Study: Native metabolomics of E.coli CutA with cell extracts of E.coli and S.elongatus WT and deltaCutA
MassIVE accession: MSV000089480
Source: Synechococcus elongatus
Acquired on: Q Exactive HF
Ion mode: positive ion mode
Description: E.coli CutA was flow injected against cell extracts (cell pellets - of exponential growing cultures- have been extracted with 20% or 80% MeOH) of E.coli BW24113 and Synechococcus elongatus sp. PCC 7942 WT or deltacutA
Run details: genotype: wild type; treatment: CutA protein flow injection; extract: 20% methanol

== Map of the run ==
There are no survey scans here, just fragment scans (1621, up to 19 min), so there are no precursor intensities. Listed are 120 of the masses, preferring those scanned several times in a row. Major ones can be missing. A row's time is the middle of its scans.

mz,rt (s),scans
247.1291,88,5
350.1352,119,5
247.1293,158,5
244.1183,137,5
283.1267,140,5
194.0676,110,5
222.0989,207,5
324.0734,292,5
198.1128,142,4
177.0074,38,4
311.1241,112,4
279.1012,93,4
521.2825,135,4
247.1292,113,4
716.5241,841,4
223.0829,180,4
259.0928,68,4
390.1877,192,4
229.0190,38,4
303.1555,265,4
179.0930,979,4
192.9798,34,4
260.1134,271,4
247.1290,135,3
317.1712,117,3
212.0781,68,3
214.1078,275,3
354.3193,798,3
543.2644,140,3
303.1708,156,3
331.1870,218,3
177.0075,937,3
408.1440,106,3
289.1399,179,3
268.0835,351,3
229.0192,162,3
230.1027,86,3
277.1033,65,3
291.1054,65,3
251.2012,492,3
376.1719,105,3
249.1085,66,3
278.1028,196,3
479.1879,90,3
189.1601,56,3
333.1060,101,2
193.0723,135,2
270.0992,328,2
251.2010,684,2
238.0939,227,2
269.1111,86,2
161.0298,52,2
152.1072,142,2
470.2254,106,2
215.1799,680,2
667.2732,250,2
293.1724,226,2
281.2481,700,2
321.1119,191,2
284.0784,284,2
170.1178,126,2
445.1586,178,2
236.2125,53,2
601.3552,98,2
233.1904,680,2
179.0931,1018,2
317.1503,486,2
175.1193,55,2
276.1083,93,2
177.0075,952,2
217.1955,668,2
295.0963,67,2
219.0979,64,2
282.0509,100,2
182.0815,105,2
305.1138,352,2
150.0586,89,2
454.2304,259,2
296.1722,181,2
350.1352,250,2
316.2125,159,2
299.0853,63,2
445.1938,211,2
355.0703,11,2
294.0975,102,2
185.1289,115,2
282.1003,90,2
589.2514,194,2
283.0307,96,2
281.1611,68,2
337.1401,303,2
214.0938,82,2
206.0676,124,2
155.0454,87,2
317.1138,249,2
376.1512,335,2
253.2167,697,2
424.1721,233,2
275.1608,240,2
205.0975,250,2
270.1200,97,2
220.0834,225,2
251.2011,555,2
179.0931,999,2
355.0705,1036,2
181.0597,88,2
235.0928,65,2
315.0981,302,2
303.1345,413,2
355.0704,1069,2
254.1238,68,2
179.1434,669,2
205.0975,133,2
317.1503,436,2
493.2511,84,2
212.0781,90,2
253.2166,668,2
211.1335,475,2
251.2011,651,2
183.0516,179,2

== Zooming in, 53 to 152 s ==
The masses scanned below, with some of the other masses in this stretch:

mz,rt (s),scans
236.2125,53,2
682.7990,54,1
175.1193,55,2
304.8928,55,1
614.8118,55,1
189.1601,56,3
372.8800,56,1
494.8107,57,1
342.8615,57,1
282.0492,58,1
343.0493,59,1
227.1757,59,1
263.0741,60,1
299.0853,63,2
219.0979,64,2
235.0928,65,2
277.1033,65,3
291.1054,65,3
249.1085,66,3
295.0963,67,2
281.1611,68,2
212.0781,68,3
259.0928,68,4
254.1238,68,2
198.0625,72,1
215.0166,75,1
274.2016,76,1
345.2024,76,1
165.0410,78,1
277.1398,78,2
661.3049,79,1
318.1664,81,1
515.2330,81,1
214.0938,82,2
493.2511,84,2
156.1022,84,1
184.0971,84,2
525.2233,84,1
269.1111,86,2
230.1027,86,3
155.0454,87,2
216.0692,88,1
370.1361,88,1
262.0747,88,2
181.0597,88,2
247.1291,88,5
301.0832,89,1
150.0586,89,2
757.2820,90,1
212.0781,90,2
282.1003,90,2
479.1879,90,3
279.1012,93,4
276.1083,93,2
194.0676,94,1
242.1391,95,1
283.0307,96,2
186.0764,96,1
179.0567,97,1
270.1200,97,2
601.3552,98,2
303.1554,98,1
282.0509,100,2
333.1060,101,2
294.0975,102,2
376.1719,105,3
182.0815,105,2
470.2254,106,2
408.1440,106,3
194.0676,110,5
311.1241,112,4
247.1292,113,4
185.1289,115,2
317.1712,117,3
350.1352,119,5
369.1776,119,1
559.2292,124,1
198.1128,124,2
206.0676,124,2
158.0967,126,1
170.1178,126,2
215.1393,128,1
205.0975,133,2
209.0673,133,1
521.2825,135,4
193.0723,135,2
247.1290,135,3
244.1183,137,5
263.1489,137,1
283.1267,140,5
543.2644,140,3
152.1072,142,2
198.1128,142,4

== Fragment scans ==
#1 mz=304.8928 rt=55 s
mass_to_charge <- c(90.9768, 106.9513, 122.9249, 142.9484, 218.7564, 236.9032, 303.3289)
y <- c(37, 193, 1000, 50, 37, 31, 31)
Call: Likely inorganic or metal-containing ion.

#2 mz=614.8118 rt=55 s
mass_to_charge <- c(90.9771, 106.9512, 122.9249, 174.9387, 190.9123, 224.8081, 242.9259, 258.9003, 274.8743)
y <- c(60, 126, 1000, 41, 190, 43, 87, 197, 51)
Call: Likely inorganic or metal-containing ion.

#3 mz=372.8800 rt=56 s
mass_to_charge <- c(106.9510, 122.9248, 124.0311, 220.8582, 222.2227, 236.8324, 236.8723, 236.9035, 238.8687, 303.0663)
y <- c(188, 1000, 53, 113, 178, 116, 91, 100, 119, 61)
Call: Likely inorganic or metal-containing ion.

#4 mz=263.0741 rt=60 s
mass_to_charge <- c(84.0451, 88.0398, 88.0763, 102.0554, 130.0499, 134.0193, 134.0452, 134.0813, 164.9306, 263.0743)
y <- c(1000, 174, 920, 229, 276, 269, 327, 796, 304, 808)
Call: Fragments with one fitting formula: 130.0499 C5H8NO3+, 102.0554 C4H8NO2+, 88.0763 C4H10NO+, 88.0398 C3H6NO2+. No confident formula. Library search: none.

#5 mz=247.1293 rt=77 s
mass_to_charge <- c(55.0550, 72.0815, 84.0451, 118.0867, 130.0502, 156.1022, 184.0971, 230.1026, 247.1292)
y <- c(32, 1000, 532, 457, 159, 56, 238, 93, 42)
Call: Likely gamma-glutamylvaline, CC(C)C(NC(=O)CCC(N)C(=O)O)C(=O)O (C10H18N2O5, [M+H]+). Class: Carboxylic acids and derivatives.
Ranked candidates for C10H18N2O5 [M+H]+: gamma-glutamylvaline, CC(C)C(NC(=O)CCC(N)C(=O)O)C(=O)O (0.71); 2-amino-5-[[(1S)-1-carboxybutyl]amino]-5-oxopentanoic acid, CCCC(NC(=O)CCC(N)C(=O)O)C(=O)O (0.04); not listed (0.25)
Annotated peaks: m/z 72.0815 C4H10N+ valine immonium; m/z 84.0451 C4H6NO+; m/z 118.0867 C5H12NO2+; m/z 130.0502 C5H8NO3+; m/z 156.1022 C8H14NO2+ (loss of C2H5NO3); m/z 184.0971 C9H14NO3+ (loss of CH5NO2); m/z 230.1026 C10H16NO5+ (loss of NH3); m/z 247.1292 C10H19N2O5+ (precursor)

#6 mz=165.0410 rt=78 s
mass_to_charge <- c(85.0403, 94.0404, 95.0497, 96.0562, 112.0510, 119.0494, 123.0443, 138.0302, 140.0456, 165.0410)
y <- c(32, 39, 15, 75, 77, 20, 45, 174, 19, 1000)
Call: C6H4N4O2, seen as [M+H]+; assigned to Lumazine, O=c1[nH]c(=O)c2nccnc2[nH]1.

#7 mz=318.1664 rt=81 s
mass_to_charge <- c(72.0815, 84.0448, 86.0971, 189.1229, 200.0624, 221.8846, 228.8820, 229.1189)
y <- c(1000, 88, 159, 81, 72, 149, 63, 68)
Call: Ion C13H24N3O6+, likely [M+H]+ of C13H23N3O6; structure open.
Annotated peaks: m/z 72.0815 C4H10N+; m/z 84.0448 C4H6NO+; m/z 86.0971 C5H12N+; m/z 189.1229 C8H17N2O3+; m/z 229.1189 C10H17N2O4+ (loss of C3H7NO2)

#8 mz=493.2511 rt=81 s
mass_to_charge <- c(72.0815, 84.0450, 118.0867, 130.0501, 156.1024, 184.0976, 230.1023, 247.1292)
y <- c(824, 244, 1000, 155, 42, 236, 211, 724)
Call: Appears at about the same time as scan 5, and together they fit one molecule, C10H18N2O5, as [M+H]+ there and [2M+H]+ here. That would make the ion C20H37N4O10+.
Annotated peaks: m/z 72.0815 C4H10N+; m/z 84.0450 C4H6NO+; m/z 118.0867 C5H12NO2+; m/z 130.0501 C5H8NO3+; m/z 156.1024 C8H14NO2+; m/z 184.0976 C9H14NO3+; m/z 230.1023 C10H16NO5+; m/z 247.1292 C10H19N2O5+

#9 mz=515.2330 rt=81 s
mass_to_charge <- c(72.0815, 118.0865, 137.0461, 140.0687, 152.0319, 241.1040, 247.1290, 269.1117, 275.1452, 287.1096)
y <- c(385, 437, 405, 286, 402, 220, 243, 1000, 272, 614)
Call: Tentatively gamma-glutamylvaline, CC(C)C(NC(=O)CCC(N)C(=O)O)C(=O)O (C10H18N2O5, [2M+Na]+). Another ion of the same compound would help confirm this.
Annotated peaks: m/z 72.0815 C4H10N+; m/z 118.0865 C5H12NO2+; m/z 137.0461 C5H5N4O+; m/z 140.0687 C5H11NNaO2+; m/z 152.0319 C5H7NNaO3+; m/z 241.1040 C7H17N2O7+; m/z 247.1290 C10H19N2O5+; m/z 269.1117 C10H18N2NaO5+; m/z 287.1096 C8H19N2O9+

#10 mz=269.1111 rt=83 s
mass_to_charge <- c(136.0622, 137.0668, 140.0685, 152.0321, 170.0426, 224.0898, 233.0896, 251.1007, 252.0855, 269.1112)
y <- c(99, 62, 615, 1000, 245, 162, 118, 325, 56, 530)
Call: Comes out with scan 5, and the two masses fit one molecule, C10H18N2O5, as [M+H]+ there and [M+Na]+ here. So this ion is probably C10H18N2NaO5+.
Ranked candidates for C10H18N2O5 [M+Na]+: gamma-glutamylvaline, CC(C)C(NC(=O)CCC(N)C(=O)O)C(=O)O (0.09); CC(C)C(N)C(=O)OC(=O)CCC(N)C(=O)O (0.07); not listed (0.84)
Annotated peaks: m/z 140.0685 C5H11NNaO2+; m/z 152.0321 C5H7NNaO3+; m/z 170.0426 C5H9NNaO4+ (loss of C5H9NO); m/z 224.0898 C9H15NNaO4+ (loss of CH3NO); m/z 251.1007 C10H16N2NaO4+ (loss of H2O); m/z 252.0855 C10H15NNaO5+ (loss of NH3); m/z 269.1112 C10H18N2NaO5+ (precursor)

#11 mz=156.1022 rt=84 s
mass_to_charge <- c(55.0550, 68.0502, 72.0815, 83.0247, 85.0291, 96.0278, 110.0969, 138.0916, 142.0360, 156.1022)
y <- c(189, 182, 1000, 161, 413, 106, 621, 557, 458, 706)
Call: The ion is C8H14NO2+.
Annotated peaks: m/z 55.0550 C4H7+; m/z 68.0502 C4H6N+ (loss of C4H8O2); m/z 72.0815 C4H10N+ (loss of C4H4O2); m/z 85.0291 C4H5O2+ (loss of C4H9N); m/z 110.0969 C7H12N+ (loss of CH2O2); m/z 138.0916 C8H12NO+ (loss of H2O); m/z 156.1022 C8H14NO2+ (precursor)

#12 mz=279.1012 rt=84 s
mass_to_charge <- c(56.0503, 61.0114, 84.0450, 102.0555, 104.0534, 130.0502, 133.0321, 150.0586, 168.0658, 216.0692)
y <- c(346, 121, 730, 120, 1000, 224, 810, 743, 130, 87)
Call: Level 2: gamma-Glutamylmethionine | C10H18N2O5S | [M+H]+ | CSCCC(NC(=O)CCC(N)C(=O)O)C(=O)O.
Annotated peaks: m/z 56.0503 C3H6N+; m/z 61.0114 C2H5S+; m/z 84.0450 C4H6NO+; m/z 102.0555 C4H8NO2+; m/z 104.0534 C4H10NS+; m/z 130.0502 C5H8NO3+; m/z 133.0321 C5H9O2S+; m/z 150.0586 C5H12NO2S+; m/z 168.0658 C8H10NO3+; m/z 216.0692 C9H14NO3S+ (loss of CH5NO2)

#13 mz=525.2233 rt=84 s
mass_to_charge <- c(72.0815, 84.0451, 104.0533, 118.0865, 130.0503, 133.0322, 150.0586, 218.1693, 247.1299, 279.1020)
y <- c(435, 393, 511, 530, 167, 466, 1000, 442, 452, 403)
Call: Fragments with one fitting formula: 130.0503 C5H8NO3+, 118.0865 C5H12NO2+. No confident formula. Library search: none.

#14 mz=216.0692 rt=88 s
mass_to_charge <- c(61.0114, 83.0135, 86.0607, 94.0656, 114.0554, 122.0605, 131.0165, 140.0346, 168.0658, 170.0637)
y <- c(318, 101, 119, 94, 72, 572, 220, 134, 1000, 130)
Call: The ion is C9H14NO3S+.
Annotated peaks: m/z 61.0114 C2H5S+; m/z 83.0135 C4H3O2+; m/z 86.0607 C4H8NO+; m/z 94.0656 C6H8N+; m/z 114.0554 C5H8NO2+; m/z 122.0605 C7H8NO+ (loss of C2H6O2S); m/z 131.0165 C5H7O2S+ (loss of C4H7NO); m/z 140.0346 C6H6NO3+ (loss of C3H8S); m/z 168.0658 C8H10NO3+ (loss of CH4S); m/z 170.0637 C8H12NOS+ (loss of CH2O2)

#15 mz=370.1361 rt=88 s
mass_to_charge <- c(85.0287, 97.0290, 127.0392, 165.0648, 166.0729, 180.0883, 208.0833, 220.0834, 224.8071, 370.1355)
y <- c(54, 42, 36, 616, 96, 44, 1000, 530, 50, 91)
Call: Precursor loses C6H10O5 to 208.0833. Fragments with one fitting formula: 166.0729 C6H8N5O+, 85.0287 C4H5O2+. Candidate ion formulas, none certain: C14H20N5O7+, score 0.47; C14H28NO6S2+, score 0.36. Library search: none.

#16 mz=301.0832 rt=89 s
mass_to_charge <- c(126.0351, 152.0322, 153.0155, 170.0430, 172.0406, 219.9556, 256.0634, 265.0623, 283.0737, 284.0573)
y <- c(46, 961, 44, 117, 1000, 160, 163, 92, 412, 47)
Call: Elutes with scan 12, and together they fit one molecule, C10H18N2O5S, as [M+H]+ there and [M+Na]+ here. Tentatively gamma-Glutamylmethionine, CSCCC(NC(=O)CCC(N)C(=O)O)C(=O)O (C10H18N2O5S, [M+Na]+). Class: Carboxylic acids and derivatives.
Ranked candidates for C10H18N2O5S [M+Na]+: gamma-Glutamylmethionine, CSCCC(NC(=O)CCC(N)C(=O)O)C(=O)O (0.63); not listed (0.37)
Annotated peaks: m/z 126.0351 C4H9NNaS+; m/z 152.0322 C5H7NNaO3+; m/z 153.0155 C5H6NaO4+; m/z 170.0430 C5H9NNaO4+; m/z 172.0406 C5H11NNaO2S+; m/z 283.0737 C10H16N2NaO4S+ (loss of H2O); m/z 284.0573 C10H15NNaO5S+ (loss of NH3)

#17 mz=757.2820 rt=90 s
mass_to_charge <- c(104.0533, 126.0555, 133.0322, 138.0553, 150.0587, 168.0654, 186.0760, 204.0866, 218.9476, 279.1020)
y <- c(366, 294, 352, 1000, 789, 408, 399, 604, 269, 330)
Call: Fragments with one fitting formula: 168.0654 C8H10NO3+, 138.0553 C7H8NO2+, 126.0555 C6H8NO2+. No confident formula. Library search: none.

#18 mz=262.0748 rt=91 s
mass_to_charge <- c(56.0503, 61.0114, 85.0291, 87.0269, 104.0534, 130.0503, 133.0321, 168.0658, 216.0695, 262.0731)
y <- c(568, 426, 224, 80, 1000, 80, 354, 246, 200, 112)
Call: Comes out with scan 12, and the two masses fit one molecule, C10H18N2O5S, as [M+H]+ there and [M+H-NH3]+ here. So this ion is probably C10H16NO5S+.
Ranked candidates for C10H15NO5S [M+H]+: CSCCC(NC(=O)C1CCC(=O)O1)C(=O)O (in silico) (0.05); CSCCC(NC(=O)C1=COCCO1)C(=O)O (0.05); CSCCC(NC(=O)CCC(=O)C=O)C(=O)O (in silico) (0.04); not listed (0.86)
Annotated peaks: m/z 56.0503 C3H6N+; m/z 61.0114 C2H5S+; m/z 85.0291 C4H5O2+; m/z 87.0269 C4H7S+; m/z 104.0534 C4H10NS+; m/z 130.0503 C5H8NO3+; m/z 133.0321 C5H9O2S+; m/z 168.0658 C8H10NO3+ (loss of C2H6O2S); m/z 216.0695 C9H14NO3S+ (loss of CH2O2); m/z 262.0731 C10H16NO5S+ (precursor)

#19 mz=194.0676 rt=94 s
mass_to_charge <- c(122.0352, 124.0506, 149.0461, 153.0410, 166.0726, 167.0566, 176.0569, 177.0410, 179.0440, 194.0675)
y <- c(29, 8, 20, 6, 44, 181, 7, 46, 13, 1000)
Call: Ion C7H8N5O2+, likely [M+H]+ of C7H7N5O2; structure open.
Ranked candidates for C7H7N5O2 [M+H]+: 6-(hydroxymethyl)-2-imino-1H-pteridin-4-ol, N=c1nc(O)c2nc(CO)cnc2[nH]1 (0.43); 2-amino-3-methyl-5H-pteridine-4,6-dione, Cn1c(N)nc2ncc(=O)[nH]c2c1=O (0.08); 2-amino-7-methyl-3,5-dihydropteridine-4,6-dione, Cc1nc2[nH]c(=N)nc(O)c2[nH]c1=O (0.05); 2-amino-3-methyl-8H-pteridine-4,7-dione, Cn1c(N)nc2[nH]c(=O)cnc2c1=O (0.03); not listed (0.41)
Annotated peaks: m/z 122.0352 C5H4N3O+ (loss of C2H4N2O); m/z 124.0506 C5H6N3O+ (loss of C2H2N2O); m/z 149.0461 C6H5N4O+ (loss of CH3NO); m/z 166.0726 C6H8N5O+ (loss of CO); m/z 167.0566 C6H7N4O2+ (loss of HCN); m/z 177.0410 C7H5N4O2+ (loss of NH3); m/z 194.0675 C7H8N5O2+ (precursor)

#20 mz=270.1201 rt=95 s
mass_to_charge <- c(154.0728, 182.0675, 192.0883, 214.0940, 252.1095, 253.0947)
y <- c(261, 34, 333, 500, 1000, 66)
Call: Ion C10H16N5O4+, likely [M+H]+ of C10H15N5O4; structure open.
Annotated peaks: m/z 154.0728 C5H8N5O+; m/z 192.0883 C8H10N5O+ (loss of C2H6O3); m/z 214.0940 C7H12N5O3+ (loss of C3H4O); m/z 252.1095 C10H14N5O3+ (loss of H2O)

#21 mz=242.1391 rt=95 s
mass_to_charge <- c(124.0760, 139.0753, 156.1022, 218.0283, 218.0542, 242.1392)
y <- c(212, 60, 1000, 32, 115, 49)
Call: The ion is C12H20NO4+.
Annotated peaks: m/z 124.0760 C7H10NO+; m/z 139.0753 C8H11O2+; m/z 156.1022 C8H14NO2+ (loss of C4H6O2); m/z 242.1392 C12H20NO4+ (precursor)

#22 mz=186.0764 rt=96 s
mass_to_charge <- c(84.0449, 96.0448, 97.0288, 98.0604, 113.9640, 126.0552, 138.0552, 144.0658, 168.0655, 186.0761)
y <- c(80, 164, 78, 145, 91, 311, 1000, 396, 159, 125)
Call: The ion is C8H12NO4+.
Annotated peaks: m/z 84.0449 C4H6NO+; m/z 96.0448 C5H6NO+ (loss of C3H6O3); m/z 97.0288 C5H5O2+ (loss of C3H7NO2); m/z 98.0604 C5H8NO+ (loss of C3H4O3); m/z 126.0552 C6H8NO2+ (loss of C2H4O2); m/z 138.0552 C7H8NO2+ (loss of CH4O2); m/z 144.0658 C6H10NO3+ (loss of C2H2O); m/z 168.0655 C8H10NO3+ (loss of H2O); m/z 186.0761 C8H12NO4+ (precursor)

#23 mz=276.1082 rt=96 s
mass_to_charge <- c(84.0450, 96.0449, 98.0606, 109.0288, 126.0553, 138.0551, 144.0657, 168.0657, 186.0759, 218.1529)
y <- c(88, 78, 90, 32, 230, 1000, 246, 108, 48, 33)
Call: The ion is C11H18NO7+.
Annotated peaks: m/z 84.0450 C4H6NO+; m/z 96.0449 C5H6NO+; m/z 98.0606 C5H8NO+; m/z 126.0553 C6H8NO2+; m/z 138.0551 C7H8NO2+; m/z 144.0657 C6H10NO3+; m/z 168.0657 C8H10NO3+; m/z 186.0759 C8H12NO4+ (loss of C3H6O3)

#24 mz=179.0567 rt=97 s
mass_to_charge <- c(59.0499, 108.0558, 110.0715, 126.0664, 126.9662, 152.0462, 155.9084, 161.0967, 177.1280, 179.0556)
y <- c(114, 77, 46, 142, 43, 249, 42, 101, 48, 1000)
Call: Ion C7H7N4O2+, likely [M+H]+ of C7H6N4O2; structure open.

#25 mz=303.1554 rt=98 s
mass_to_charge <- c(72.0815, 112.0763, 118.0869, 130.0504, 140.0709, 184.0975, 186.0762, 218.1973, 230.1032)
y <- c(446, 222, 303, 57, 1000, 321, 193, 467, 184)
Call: Ion C13H23N2O6+, likely [M+H]+ of C13H22N2O6; structure open.
Annotated peaks: m/z 72.0815 C4H10N+; m/z 112.0763 C6H10NO+; m/z 118.0869 C5H12NO2+; m/z 130.0504 C5H8NO3+; m/z 140.0709 C7H10NO2+; m/z 184.0975 C9H14NO3+; m/z 186.0762 C8H12NO4+; m/z 230.1032 C10H16NO5+ (loss of C3H7NO)

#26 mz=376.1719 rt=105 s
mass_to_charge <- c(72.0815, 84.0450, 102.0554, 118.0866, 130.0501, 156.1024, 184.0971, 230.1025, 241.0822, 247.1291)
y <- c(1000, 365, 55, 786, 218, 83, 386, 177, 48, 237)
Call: Ion C15H26N3O8+, likely [M+H]+ of C15H25N3O8; structure open. Class: Carboxylic acids and derivatives.
Ranked candidates for C15H25N3O8 [M+H]+: CC(C)C(NC(=O)CCC(NC(=O)CCC(N)C(=O)O)C(=O)O)C(=O)O (in silico) (0.19); not listed (0.81)
Annotated peaks: m/z 72.0815 C4H10N+; m/z 84.0450 C4H6NO+; m/z 102.0554 C4H8NO2+; m/z 118.0866 C5H12NO2+; m/z 130.0501 C5H8NO3+; m/z 156.1024 C8H14NO2+; m/z 184.0971 C9H14NO3+; m/z 230.1025 C10H16NO5+; m/z 241.0822 C10H13N2O5+; m/z 247.1291 C10H19N2O5+

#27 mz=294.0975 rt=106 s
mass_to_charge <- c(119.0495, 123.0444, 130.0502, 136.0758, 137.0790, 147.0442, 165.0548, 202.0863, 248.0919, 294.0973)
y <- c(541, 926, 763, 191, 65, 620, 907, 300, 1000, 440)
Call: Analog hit: a known compound | O=C(O)C1CCCN1C(Cc1ccc(O)cc1)C(=O)O | [M+H]+ | delta +13.9793 | +O -H2. Ion C14H16NO6+, neutral C14H15NO6. Suggests CH2 oxidized to a carbonyl. The link is tentative.
Annotated peaks: m/z 119.0495 C8H7O+; m/z 123.0444 C7H7O2+; m/z 130.0502 C5H8NO3+; m/z 147.0442 C9H7O2+; m/z 165.0548 C9H9O3+; m/z 202.0863 C12H12NO2+ (loss of C2H4O4); m/z 248.0919 C13H14NO4+ (loss of CH2O2); m/z 294.0973 C14H16NO6+ (precursor)

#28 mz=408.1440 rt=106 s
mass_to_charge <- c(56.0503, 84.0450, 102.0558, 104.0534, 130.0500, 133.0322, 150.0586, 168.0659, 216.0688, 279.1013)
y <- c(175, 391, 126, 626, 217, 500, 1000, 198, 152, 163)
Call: Ion C15H26N3O8S+, likely [M+H]+ of C15H25N3O8S; structure open.
Ranked candidates for C15H25N3O8S [M+H]+: gamma-Glutamyl-gamma-glutamyl-methionine, CSCCC(NC(=O)CCC(NC(=O)CCC(N)C(=O)O)C(=O)O)C(=O)O (0.23); CSCCC(NC(=O)CCC(N)C(=O)NC(CCC(=O)O)C(=O)O)C(=O)O (in silico) (0.03); not listed (0.74)
Annotated peaks: m/z 56.0503 C3H6N+; m/z 84.0450 C4H6NO+; m/z 102.0558 C4H8NO2+; m/z 104.0534 C4H10NS+; m/z 130.0500 C5H8NO3+; m/z 133.0322 C5H9O2S+; m/z 150.0586 C5H12NO2S+; m/z 168.0659 C8H10NO3+; m/z 216.0688 C9H14NO3S+; m/z 279.1013 C10H19N2O5S+

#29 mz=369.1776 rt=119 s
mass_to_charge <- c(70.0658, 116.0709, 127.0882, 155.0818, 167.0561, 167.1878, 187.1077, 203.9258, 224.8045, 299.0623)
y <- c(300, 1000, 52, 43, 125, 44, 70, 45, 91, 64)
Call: Ion C16H25N4O6+, likely [M+H]+ of C16H24N4O6; structure open.
Ranked candidates for C16H24N4O6 [M+H]+: CC(NC(=O)C1CCC(=O)N1)C(=O)NC(C)C(=O)N1CCCC1C(=O)O (in silico) (0.20); not listed (0.80)
Annotated peaks: m/z 70.0658 C4H8N+; m/z 116.0709 C5H10NO2+; m/z 155.0818 C7H11N2O2+; m/z 187.1077 C8H15N2O3+

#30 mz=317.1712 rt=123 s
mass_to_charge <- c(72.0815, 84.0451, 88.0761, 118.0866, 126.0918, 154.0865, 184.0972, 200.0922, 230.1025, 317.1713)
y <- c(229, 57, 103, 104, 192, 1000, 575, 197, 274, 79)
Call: Ion C14H25N2O6+, likely [M+H]+ of C14H24N2O6; structure open.
Annotated peaks: m/z 72.0815 C4H10N+; m/z 84.0451 C4H6NO+; m/z 88.0761 C4H10NO+; m/z 118.0866 C5H12NO2+; m/z 126.0918 C7H12NO+; m/z 154.0865 C8H12NO2+; m/z 184.0972 C9H14NO3+; m/z 200.0922 C9H14NO4+; m/z 230.1025 C10H16NO5+ (loss of C4H9NO); m/z 317.1713 C14H25N2O6+ (precursor)

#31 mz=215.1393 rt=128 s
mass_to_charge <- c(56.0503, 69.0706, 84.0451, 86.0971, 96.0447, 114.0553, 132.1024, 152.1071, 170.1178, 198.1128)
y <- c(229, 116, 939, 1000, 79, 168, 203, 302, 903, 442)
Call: Ion C10H19N2O3+, likely [M+H]+ of C10H18N2O3; structure open.
Ranked candidates for C10H18N2O3 [M+H]+: CCC(C)C(NC(=O)C=CCN)C(=O)O (in silico) (0.11); CC(C)CC(NC(=O)C=CCN)C(=O)O (in silico) (0.07); not listed (0.82)
Annotated peaks: m/z 56.0503 C3H6N+; m/z 69.0706 C5H9+; m/z 84.0451 C4H6NO+; m/z 86.0971 C5H12N+; m/z 96.0447 C5H6NO+; m/z 114.0553 C5H8NO2+; m/z 132.1024 C6H14NO2+ (loss of C4H5NO); m/z 152.1071 C9H14NO+ (loss of CH5NO2); m/z 170.1178 C9H16NO2+ (loss of CH3NO); m/z 198.1128 C10H16NO3+ (loss of NH3)

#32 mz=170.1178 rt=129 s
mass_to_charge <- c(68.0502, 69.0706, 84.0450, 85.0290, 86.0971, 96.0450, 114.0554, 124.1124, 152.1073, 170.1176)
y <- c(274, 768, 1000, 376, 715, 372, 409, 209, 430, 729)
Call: The ion is C9H16NO2+.
Annotated peaks: m/z 68.0502 C4H6N+; m/z 69.0706 C5H9+; m/z 84.0450 C4H6NO+ (loss of C5H10O); m/z 85.0290 C4H5O2+ (loss of C5H11N); m/z 86.0971 C5H12N+ (loss of C4H4O2); m/z 96.0450 C5H6NO+ (loss of C4H10O); m/z 114.0554 C5H8NO2+ (loss of C4H8); m/z 124.1124 C8H14N+ (loss of CH2O2); m/z 152.1073 C9H14NO+ (loss of H2O); m/z 170.1176 C9H16NO2+ (precursor)

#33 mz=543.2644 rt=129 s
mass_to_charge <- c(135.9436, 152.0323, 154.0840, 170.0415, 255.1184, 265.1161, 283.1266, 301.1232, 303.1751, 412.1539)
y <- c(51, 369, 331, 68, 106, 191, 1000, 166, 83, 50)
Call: The ion is C22H40N4NaO10+.
Annotated peaks: m/z 152.0323 C5H7NNaO3+; m/z 154.0840 C6H13NNaO2+; m/z 265.1161 C11H18N2NaO4+; m/z 283.1266 C11H20N2NaO5+

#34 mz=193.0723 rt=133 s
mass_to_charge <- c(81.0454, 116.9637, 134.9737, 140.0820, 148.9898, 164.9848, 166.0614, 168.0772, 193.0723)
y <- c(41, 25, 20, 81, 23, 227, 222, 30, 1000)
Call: The ion is C8H9N4O2+. A better scan would help confirm this.

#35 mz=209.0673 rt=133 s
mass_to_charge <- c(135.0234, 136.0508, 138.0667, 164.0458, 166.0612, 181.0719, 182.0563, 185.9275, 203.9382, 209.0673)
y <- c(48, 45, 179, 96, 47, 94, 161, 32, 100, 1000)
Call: Ion C8H9N4O3+, likely [M+H]+ of C8H8N4O3; structure open.
Ranked candidates for C8H8N4O3 [M+H]+: 6,8-dimethyl-1H-pteridine-2,4,7-trione, Cc1nc2c(=O)[nH]c(=O)[nH]c2n(C)c1=O (0.21); 6-ethyl-1,8-dihydropteridine-2,4,7-trione, CCc1nc2c(=O)[nH]c(=O)[nH]c2[nH]c1=O (0.15); 1,6-dimethyl-8H-pteridine-2,4,7-trione, Cc1nc2c(=O)[nH]c(=O)n(C)c2[nH]c1=O (0.07); not listed (0.57)
Annotated peaks: m/z 136.0508 C6H6N3O+ (loss of C2H3NO2); m/z 138.0667 C6H8N3O+ (loss of C2HNO2); m/z 164.0458 C7H6N3O2+ (loss of CH3NO); m/z 166.0612 C7H8N3O2+ (loss of HNCO); m/z 181.0719 C7H9N4O2+ (loss of CO); m/z 182.0563 C7H8N3O3+ (loss of HCN); m/z 209.0673 C8H9N4O3+ (precursor)

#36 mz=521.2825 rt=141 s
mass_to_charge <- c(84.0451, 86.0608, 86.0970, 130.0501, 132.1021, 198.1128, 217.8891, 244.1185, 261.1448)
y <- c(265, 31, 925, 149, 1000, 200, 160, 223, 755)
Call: The ion is C22H41N4O10+. Class: Carboxylic acids and derivatives.
Annotated peaks: m/z 84.0451 C4H6NO+; m/z 86.0970 C5H12N+; m/z 130.0501 C5H8NO3+; m/z 132.1021 C6H14NO2+; m/z 198.1128 C10H16NO3+; m/z 244.1185 C11H18NO5+; m/z 261.1448 C11H21N2O5+

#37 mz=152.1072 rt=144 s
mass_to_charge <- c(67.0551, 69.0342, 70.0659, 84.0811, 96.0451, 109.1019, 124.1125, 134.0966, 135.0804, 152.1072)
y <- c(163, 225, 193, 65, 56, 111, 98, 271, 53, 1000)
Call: The ion is C9H14NO+.
Annotated peaks: m/z 67.0551 C5H7+ (loss of C4H7NO); m/z 69.0342 C4H5O+ (loss of C5H9N); m/z 70.0659 C4H8N+ (loss of C5H6O); m/z 84.0811 C5H10N+ (loss of C4H4O); m/z 96.0451 C5H6NO+ (loss of C4H8); m/z 109.1019 C8H13+ (loss of HNCO); m/z 124.1125 C8H14N+ (loss of CO); m/z 134.0966 C9H12N+ (loss of H2O); m/z 135.0804 C9H11O+ (loss of NH3); m/z 152.1072 C9H14NO+ (precursor)

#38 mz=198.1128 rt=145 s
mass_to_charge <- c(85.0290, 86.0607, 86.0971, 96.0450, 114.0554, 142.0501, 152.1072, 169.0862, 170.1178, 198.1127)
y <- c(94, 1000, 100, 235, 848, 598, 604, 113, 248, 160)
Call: The ion is C10H16NO3+.
Annotated peaks: m/z 85.0290 C4H5O2+; m/z 86.0607 C4H8NO+; m/z 86.0971 C5H12N+; m/z 96.0450 C5H6NO+; m/z 114.0554 C5H8NO2+ (loss of C5H8O); m/z 142.0501 C6H8NO3+ (loss of C4H8); m/z 152.1072 C9H14NO+ (loss of CH2O2); m/z 169.0862 C9H13O3+ (loss of CH3N); m/z 170.1178 C9H16NO2+ (loss of CO); m/z 198.1127 C10H16NO3+ (precursor)

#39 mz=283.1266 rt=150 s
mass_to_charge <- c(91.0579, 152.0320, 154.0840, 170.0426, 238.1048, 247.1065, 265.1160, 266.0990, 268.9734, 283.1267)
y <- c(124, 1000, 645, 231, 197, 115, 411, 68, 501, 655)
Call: [M+Na]+ of C11H20N2O5; a weak lead is gamma-Glutamylleucine, CC(C)CC(NC(=O)CCC(N)C(=O)O)C(=O)O or something close to it. Class: Carboxylic acids and derivatives.
Ranked candidates for C11H20N2O5 [M+Na]+: gamma-Glutamylleucine, CC(C)CC(NC(=O)CCC(N)C(=O)O)C(=O)O (0.14); gamma-Glu-Ile, CCC(C)C(NC(=O)CCC(N)C(=O)O)C(=O)O (0.05); not listed (0.81)
Annotated peaks: m/z 152.0320 C5H7NNaO3+; m/z 154.0840 C6H13NNaO2+; m/z 170.0426 C5H9NNaO4+; m/z 238.1048 C10H17NNaO4+ (loss of CH3NO); m/z 265.1160 C11H18N2NaO4+ (loss of H2O); m/z 283.1267 C11H20N2NaO5+ (precursor)

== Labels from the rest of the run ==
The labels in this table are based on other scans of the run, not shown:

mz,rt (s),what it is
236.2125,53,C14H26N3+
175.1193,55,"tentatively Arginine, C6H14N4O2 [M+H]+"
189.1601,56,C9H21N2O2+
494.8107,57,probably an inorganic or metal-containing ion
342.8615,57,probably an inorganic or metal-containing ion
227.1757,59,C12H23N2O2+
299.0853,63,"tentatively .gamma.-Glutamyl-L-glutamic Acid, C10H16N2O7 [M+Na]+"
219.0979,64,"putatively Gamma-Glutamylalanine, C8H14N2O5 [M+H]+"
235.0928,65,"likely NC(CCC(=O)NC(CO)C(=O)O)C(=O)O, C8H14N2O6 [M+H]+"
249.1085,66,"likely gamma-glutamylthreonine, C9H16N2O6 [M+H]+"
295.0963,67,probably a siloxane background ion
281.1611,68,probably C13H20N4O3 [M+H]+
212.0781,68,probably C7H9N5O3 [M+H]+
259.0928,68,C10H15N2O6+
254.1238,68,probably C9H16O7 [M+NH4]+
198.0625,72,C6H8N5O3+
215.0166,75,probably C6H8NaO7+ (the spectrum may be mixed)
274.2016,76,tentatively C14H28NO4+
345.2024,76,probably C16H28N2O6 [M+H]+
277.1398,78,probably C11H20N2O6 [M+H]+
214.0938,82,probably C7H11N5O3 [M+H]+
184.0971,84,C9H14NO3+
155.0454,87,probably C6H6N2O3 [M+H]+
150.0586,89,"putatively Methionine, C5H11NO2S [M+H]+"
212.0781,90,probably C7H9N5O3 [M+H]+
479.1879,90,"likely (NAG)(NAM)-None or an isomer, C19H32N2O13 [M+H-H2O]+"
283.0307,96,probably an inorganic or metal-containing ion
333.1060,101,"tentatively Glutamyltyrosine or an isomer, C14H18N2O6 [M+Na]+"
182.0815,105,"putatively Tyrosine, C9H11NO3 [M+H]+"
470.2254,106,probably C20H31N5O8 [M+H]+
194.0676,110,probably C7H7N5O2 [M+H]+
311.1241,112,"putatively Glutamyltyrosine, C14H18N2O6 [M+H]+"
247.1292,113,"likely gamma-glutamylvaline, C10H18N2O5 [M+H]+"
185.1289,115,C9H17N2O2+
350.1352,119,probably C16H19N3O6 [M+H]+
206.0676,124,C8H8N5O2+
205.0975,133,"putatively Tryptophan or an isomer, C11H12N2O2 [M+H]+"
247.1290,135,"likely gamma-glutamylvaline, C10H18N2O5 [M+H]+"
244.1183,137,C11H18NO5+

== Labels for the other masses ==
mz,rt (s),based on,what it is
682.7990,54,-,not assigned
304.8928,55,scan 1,probably an inorganic or metal-containing ion
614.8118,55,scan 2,probably an inorganic or metal-containing ion
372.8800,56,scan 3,probably an inorganic or metal-containing ion
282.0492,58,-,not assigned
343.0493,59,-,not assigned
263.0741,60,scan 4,not assigned
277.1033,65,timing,probably [M+H]+ of the molecule that gives 299.0853 (tentatively .gamma.-Glutamyl-L-glutamic Acid)
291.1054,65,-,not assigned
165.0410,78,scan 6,"likely Lumazine, C6H4N4O2 [M+H]+"
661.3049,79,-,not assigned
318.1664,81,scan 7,probably C13H23N3O6 [M+H]+
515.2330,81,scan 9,"tentatively gamma-glutamylvaline, C10H18N2O5 [2M+Na]+"
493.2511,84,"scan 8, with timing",probably [2M+H]+ of the molecule that gives 247.1291 (likely gamma-glutamylvaline)
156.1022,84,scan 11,C8H14NO2+
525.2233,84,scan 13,not assigned
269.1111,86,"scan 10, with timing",probably [M+Na]+ of the molecule that gives 247.1291 (likely gamma-glutamylvaline)
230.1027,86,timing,probably [M+H-NH3]+ of the molecule that gives 247.1291 (likely gamma-glutamylvaline)
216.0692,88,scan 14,C9H14NO3S+
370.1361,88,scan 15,not assigned
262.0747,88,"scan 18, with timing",probably [M+H-NH3]+ of the molecule that gives 279.1012 (putatively gamma-Glutamylmethionine)
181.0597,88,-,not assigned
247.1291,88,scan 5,"likely gamma-glutamylvaline, C10H18N2O5 [M+H]+"
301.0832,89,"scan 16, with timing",probably [M+Na]+ of the molecule that gives 279.1012 (putatively gamma-Glutamylmethionine)
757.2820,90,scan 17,not assigned
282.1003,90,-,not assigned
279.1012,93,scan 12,"putatively gamma-Glutamylmethionine, C10H18N2O5S [M+H]+"
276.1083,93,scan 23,C11H18NO7+
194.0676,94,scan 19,probably C7H7N5O2 [M+H]+
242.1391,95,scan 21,C12H20NO4+
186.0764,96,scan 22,C8H12NO4+
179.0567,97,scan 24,probably C7H6N4O2 [M+H]+
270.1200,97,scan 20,probably C10H15N5O4 [M+H]+
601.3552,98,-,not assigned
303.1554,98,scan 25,probably C13H22N2O6 [M+H]+
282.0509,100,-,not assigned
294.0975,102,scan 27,probably C14H15NO6 [M+H]+
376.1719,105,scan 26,probably C15H25N3O8 [M+H]+
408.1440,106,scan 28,probably C15H25N3O8S [M+H]+
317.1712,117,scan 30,probably C14H24N2O6 [M+H]+
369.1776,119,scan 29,probably C16H24N4O6 [M+H]+
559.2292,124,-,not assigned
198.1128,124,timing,probably [M+H-NH3]+ of the molecule that gives 215.1393 (C10H18N2O3)
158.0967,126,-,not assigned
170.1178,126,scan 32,C9H16NO2+
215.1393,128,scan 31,probably C10H18N2O3 [M+H]+
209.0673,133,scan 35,probably C8H8N4O3 [M+H]+
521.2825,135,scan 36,C22H41N4O10+
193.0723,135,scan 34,probably C8H9N4O2+
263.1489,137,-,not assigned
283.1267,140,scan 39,"tentatively gamma-Glutamylleucine or an isomer, C11H20N2O5 [M+Na]+"
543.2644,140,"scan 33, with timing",probably [2M+Na]+ of the molecule that gives 283.1267 (tentatively gamma-Glutamylleucine or an isomer)
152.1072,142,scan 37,C9H14NO+
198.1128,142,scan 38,C10H16NO3+

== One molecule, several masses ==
- At 63 s, 2 masses probably come from one molecule, tentatively .gamma.-Glutamyl-L-glutamic Acid (C10H16N2O7): 299.0853 [M+Na]+ and 277.1033 [M+H]+.
- At 88 s, 4 masses probably come from one molecule, likely gamma-glutamylvaline (C10H18N2O5): 247.1291 [M+H]+, 269.1111 [M+Na]+, 493.2511 [2M+H]+ and 230.1027 [M+H-NH3]+.
- At 93 s, 3 masses probably come from one molecule, putatively gamma-Glutamylmethionine (C10H18N2O5S): 279.1012 [M+H]+, 301.0832 [M+Na]+ and 262.0747 [M+H-NH3]+.
- At 128 s, 2 masses probably come from one molecule, C10H18N2O3: 215.1393 [M+H]+ and 198.1128 [M+H-NH3]+.
- At 140 s, 2 masses probably come from one molecule, tentatively gamma-Glutamylleucine or an isomer (C11H20N2O5): 283.1267 [M+Na]+ and 543.2644 [2M+Na]+.